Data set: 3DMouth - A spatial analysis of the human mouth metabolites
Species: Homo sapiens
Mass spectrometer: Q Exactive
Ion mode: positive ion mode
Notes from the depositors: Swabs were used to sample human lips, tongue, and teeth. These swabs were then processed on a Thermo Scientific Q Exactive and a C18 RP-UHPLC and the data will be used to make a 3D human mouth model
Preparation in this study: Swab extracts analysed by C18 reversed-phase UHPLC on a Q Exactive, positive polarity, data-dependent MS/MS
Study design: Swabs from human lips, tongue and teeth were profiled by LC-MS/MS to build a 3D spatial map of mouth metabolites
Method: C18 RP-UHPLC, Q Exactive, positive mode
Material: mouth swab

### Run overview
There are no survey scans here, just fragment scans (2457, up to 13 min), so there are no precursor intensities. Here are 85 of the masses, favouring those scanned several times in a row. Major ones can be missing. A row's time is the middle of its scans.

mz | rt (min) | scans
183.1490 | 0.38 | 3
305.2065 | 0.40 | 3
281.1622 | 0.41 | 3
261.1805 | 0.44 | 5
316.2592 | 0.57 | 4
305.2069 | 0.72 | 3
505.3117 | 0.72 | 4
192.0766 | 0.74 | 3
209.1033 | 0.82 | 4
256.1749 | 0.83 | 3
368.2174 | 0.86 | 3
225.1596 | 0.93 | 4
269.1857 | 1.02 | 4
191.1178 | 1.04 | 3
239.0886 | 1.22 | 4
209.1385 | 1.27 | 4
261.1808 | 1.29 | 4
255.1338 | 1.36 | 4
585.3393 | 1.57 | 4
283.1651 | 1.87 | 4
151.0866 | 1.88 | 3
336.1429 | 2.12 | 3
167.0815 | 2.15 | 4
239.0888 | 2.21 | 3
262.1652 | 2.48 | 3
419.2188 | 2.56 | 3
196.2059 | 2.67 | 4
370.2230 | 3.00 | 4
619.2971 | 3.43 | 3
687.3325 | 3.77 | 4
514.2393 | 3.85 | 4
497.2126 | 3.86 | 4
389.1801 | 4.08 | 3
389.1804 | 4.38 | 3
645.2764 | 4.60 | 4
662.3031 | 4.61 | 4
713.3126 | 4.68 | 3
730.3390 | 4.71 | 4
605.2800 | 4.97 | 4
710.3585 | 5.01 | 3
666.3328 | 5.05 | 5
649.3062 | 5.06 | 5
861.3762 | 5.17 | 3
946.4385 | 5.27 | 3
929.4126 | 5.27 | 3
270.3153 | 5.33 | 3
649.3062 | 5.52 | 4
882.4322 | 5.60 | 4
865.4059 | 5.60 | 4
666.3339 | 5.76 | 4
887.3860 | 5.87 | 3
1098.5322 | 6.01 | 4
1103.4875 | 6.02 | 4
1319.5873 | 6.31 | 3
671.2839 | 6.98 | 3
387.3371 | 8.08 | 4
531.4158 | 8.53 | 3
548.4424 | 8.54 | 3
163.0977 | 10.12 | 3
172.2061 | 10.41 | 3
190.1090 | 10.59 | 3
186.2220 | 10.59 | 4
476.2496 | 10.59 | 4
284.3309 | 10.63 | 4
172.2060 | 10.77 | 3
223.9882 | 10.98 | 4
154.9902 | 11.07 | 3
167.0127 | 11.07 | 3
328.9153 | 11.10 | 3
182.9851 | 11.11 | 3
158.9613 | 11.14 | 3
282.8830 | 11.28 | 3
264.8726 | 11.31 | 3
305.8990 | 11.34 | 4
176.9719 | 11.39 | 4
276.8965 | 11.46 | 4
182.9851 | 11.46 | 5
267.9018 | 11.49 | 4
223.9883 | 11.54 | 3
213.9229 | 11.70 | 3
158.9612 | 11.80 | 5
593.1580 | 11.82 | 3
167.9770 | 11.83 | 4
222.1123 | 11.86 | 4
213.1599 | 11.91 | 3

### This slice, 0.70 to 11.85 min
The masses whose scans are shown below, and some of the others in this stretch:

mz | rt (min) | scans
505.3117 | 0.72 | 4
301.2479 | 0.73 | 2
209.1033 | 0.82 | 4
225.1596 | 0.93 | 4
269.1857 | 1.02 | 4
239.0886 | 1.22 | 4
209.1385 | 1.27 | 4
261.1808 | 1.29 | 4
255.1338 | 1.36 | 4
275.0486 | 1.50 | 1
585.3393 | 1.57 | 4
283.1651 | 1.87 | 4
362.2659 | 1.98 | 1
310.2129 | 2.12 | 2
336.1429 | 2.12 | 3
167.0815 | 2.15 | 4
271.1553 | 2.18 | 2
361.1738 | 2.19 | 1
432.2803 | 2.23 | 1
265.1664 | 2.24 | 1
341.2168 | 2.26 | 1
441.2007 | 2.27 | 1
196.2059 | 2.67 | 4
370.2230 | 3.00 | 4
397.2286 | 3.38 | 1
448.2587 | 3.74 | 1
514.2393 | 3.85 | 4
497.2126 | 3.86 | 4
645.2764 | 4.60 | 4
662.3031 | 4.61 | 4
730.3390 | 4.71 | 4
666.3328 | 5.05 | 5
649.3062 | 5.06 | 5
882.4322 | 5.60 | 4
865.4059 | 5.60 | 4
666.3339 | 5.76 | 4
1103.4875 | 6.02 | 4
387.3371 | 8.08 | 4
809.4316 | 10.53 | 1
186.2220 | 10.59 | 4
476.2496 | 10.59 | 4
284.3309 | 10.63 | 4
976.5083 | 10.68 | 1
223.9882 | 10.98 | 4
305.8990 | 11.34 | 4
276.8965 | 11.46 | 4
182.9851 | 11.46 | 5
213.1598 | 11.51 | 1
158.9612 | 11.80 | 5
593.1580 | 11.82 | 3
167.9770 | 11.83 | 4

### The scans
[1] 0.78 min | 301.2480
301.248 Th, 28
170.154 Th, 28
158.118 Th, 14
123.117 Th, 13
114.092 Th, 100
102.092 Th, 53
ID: Formula candidates: C16H33N2O3+ 0.68. If right, neutral C16H32N2O3, [M+H]+. Assuming C16H33N2O3+: peaks explained: 170.154 C10H20NO+, 158.118 C8H16NO2+, 123.117 C9H15+, 114.092 C6H12NO+, 102.092 C5H12NO+.

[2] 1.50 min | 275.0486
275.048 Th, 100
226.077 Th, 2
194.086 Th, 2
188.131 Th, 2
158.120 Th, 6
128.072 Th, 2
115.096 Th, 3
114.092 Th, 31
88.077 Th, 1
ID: Composition C13H11N2O3S+; not identified further.

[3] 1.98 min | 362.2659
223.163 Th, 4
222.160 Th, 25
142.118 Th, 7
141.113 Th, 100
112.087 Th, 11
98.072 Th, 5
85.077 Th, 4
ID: Formula candidates: C17H36N3O5+ 0.28.

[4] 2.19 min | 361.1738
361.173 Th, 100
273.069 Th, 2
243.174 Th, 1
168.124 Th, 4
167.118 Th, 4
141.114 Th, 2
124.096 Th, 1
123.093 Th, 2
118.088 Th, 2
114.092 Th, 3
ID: Likely formula C17H26N2O5 ([M+Na]+, ion C17H26N2NaO5+). This ion alone may not settle the call.

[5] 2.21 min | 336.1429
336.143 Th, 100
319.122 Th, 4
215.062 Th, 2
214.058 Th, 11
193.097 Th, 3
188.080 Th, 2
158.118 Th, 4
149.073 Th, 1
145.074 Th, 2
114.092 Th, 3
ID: Fragment formulas: 214.058 C9H9N3NaO2+, 158.118 C8H16NO2+, 114.092 C6H12NO+. Likely formula C16H19N5O2 ([M+Na]+, ion C16H19N5NaO2+).

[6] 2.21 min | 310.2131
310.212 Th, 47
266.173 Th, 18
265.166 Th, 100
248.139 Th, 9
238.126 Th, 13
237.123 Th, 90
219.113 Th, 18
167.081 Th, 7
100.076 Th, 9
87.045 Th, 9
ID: Fragments with one fitting formula: 87.045 C4H7O2+. Formula candidates: C16H28N3O3+ 0.32.

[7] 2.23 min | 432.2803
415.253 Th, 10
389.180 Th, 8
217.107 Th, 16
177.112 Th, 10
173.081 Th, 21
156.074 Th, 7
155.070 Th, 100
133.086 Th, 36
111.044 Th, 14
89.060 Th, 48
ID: Fragment formulas: 173.081 C8H13O4+, 133.086 C6H13O3+, 89.060 C4H9O2+. [M+NH4]+ of C18H38O10; best candidate, uncertain: Nonaethylene glycol, OCCOCCOCCOCCOCCOCCOCCOCCOCCO.
Chance of each structure for C18H38O10 [M+NH4]+:
  59% Nonaethylene glycol, OCCOCCOCCOCCOCCOCCOCCOCCOCCO
  41% not listed

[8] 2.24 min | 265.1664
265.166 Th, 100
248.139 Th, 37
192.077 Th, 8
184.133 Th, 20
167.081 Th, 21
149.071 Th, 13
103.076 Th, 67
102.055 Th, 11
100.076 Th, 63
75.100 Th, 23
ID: Neutral losses: NH3 to 248.139. Best ion formula, uncertain: C13H21N4O2+. This scan alone may not settle the call.

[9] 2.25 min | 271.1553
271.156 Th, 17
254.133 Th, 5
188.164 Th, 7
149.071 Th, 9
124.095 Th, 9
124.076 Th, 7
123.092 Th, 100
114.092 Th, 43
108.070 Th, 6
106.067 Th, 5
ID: Assigned ions: 149.071 C8H9N2O+, 123.092 C7H11N2+, 114.092 C6H12NO+. Likely formula C15H18N4O ([M+H]+, ion C15H19N4O+). Likely class: Benzene and substituted derivatives.
Chance of each structure for C15H18N4O [M+H]+:
  16% 1,3-bis(3-amino-4-methylphenyl)urea, Cc1ccc(NC(=O)Nc2ccc(C)c(N)c2)cc1N
  14% 1,3-bis(5-amino-2-methylphenyl)urea, Cc1ccc(N)cc1NC(=O)Nc1cc(N)ccc1C
  70% not listed

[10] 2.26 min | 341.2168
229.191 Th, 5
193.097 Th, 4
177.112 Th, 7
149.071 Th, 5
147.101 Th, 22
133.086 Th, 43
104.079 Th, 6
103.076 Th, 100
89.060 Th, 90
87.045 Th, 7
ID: Fragment formulas: 177.112 C8H17O4+, 147.101 C7H15O3+, 133.086 C6H13O3+, 103.076 C5H11O2+, 89.060 C4H9O2+, 87.045 C4H7O2+. [M+H]+ of C15H32O8; a weak lead is COCCOCCOCCOCCOCCOCCOCCO or something close to it.
Chance of each structure for C15H32O8 [M+H]+:
  41% COCCOCCOCCOCCOCCOCCOCCO
  59% not listed

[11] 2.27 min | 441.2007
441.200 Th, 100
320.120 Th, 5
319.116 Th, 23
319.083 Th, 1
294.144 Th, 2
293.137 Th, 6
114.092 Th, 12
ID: Likely formula C23H26N6O2 ([M+Na]+, ion C23H26N6NaO2+). This ion alone may not settle the call.

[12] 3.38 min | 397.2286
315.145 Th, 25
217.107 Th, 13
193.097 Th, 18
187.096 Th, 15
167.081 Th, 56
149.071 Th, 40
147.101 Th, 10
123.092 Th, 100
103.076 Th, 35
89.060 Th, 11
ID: Fragments with one fitting formula: 89.060 C4H9O2+.

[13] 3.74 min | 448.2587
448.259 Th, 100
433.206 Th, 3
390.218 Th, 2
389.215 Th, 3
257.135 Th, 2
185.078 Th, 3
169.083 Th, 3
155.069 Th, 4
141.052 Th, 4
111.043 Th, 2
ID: Formula candidates: C27H34N3O3+ 0.17.

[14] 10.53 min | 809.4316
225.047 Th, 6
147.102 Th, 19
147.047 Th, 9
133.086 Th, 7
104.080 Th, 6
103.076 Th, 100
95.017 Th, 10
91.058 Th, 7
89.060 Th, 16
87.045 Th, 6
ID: Fragments with one fitting formula: 89.060 C4H9O2+, 87.045 C4H7O2+. Possible markers: 89.060 (polyethylene glycol unit).

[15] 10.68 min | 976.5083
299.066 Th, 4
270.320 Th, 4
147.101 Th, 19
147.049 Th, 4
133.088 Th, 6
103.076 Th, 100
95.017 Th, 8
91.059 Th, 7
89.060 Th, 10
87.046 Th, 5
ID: Fragments with one fitting formula: 89.060 C4H9O2+, 87.046 C4H7O2+.

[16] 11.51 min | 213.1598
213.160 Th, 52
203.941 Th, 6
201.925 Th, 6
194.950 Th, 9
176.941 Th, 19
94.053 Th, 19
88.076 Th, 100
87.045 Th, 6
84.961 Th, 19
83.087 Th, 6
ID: Assigned product ions: 88.076 C4H10NO+, 87.045 C4H7O2+, 83.087 C6H11+. Best ion formula, uncertain: C11H21N2O2+.
Chance of each structure for C11H20N2O2 [M+H]+:
  10% N-cyclohexylmorpholine-4-carboxamide, O=C(NC1CCCCC1)N1CCOCC1
  90% not listed

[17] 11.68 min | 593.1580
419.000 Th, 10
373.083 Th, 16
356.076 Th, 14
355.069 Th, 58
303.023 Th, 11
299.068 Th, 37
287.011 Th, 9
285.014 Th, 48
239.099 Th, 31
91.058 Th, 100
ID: Reads as siloxane background ion.

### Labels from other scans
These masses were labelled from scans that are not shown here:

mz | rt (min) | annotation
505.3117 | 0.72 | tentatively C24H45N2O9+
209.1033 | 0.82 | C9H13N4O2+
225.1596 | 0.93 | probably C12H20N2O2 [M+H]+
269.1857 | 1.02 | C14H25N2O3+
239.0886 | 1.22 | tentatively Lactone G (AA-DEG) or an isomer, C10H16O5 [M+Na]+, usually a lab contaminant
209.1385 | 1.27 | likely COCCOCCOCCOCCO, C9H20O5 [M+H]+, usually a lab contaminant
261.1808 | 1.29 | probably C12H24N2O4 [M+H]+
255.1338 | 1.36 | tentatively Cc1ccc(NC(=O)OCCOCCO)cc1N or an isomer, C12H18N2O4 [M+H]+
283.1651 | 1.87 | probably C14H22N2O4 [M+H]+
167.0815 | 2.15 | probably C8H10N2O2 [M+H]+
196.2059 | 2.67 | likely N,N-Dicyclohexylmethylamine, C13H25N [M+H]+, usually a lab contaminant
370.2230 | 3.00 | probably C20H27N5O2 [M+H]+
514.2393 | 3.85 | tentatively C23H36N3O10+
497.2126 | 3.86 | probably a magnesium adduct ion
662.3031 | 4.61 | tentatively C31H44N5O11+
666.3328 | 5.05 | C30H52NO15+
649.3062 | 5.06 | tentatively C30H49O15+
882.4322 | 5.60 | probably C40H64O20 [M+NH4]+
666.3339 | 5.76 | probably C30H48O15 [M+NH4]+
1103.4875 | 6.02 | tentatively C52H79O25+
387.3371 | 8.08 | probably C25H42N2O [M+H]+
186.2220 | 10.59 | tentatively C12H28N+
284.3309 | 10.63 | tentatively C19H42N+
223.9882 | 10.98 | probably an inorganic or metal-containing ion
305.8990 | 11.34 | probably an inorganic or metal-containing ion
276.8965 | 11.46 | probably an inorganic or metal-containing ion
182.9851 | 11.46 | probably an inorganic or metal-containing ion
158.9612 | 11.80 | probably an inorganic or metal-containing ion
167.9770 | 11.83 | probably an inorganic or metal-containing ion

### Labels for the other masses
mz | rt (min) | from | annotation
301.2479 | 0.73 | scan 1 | unknown
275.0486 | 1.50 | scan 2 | probably C13H11N2O3S+
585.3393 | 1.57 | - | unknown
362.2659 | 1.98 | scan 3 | unknown
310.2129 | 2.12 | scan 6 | unknown
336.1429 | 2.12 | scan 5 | probably C16H19N5O2 [M+Na]+
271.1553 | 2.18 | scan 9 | probably C15H18N4O [M+H]+
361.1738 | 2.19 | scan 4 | probably C17H26N2O5 [M+Na]+
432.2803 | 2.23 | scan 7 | tentatively Nonaethylene glycol, C18H38O10 [M+NH4]+, usually a lab contaminant
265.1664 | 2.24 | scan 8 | tentatively C13H21N4O2+
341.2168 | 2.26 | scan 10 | tentatively COCCOCCOCCOCCOCCOCCOCCO or an isomer, C15H32O8 [M+H]+, usually a lab contaminant
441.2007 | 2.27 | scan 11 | probably C23H26N6O2 [M+Na]+
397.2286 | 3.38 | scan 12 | unknown
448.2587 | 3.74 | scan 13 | unknown
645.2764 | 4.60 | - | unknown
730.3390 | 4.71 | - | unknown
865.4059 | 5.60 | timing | probably [M+H]+ of the molecule that gives 882.4322 (C40H64O20)
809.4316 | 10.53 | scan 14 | unknown
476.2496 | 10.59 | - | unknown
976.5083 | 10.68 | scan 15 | unknown
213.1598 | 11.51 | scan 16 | tentatively C11H21N2O2+
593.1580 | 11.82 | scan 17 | probably a siloxane background ion

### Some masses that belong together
- At 5.60 min, 2 masses probably come from one molecule, C40H64O20: 882.4322 [M+NH4]+ and 865.4059 [M+H]+.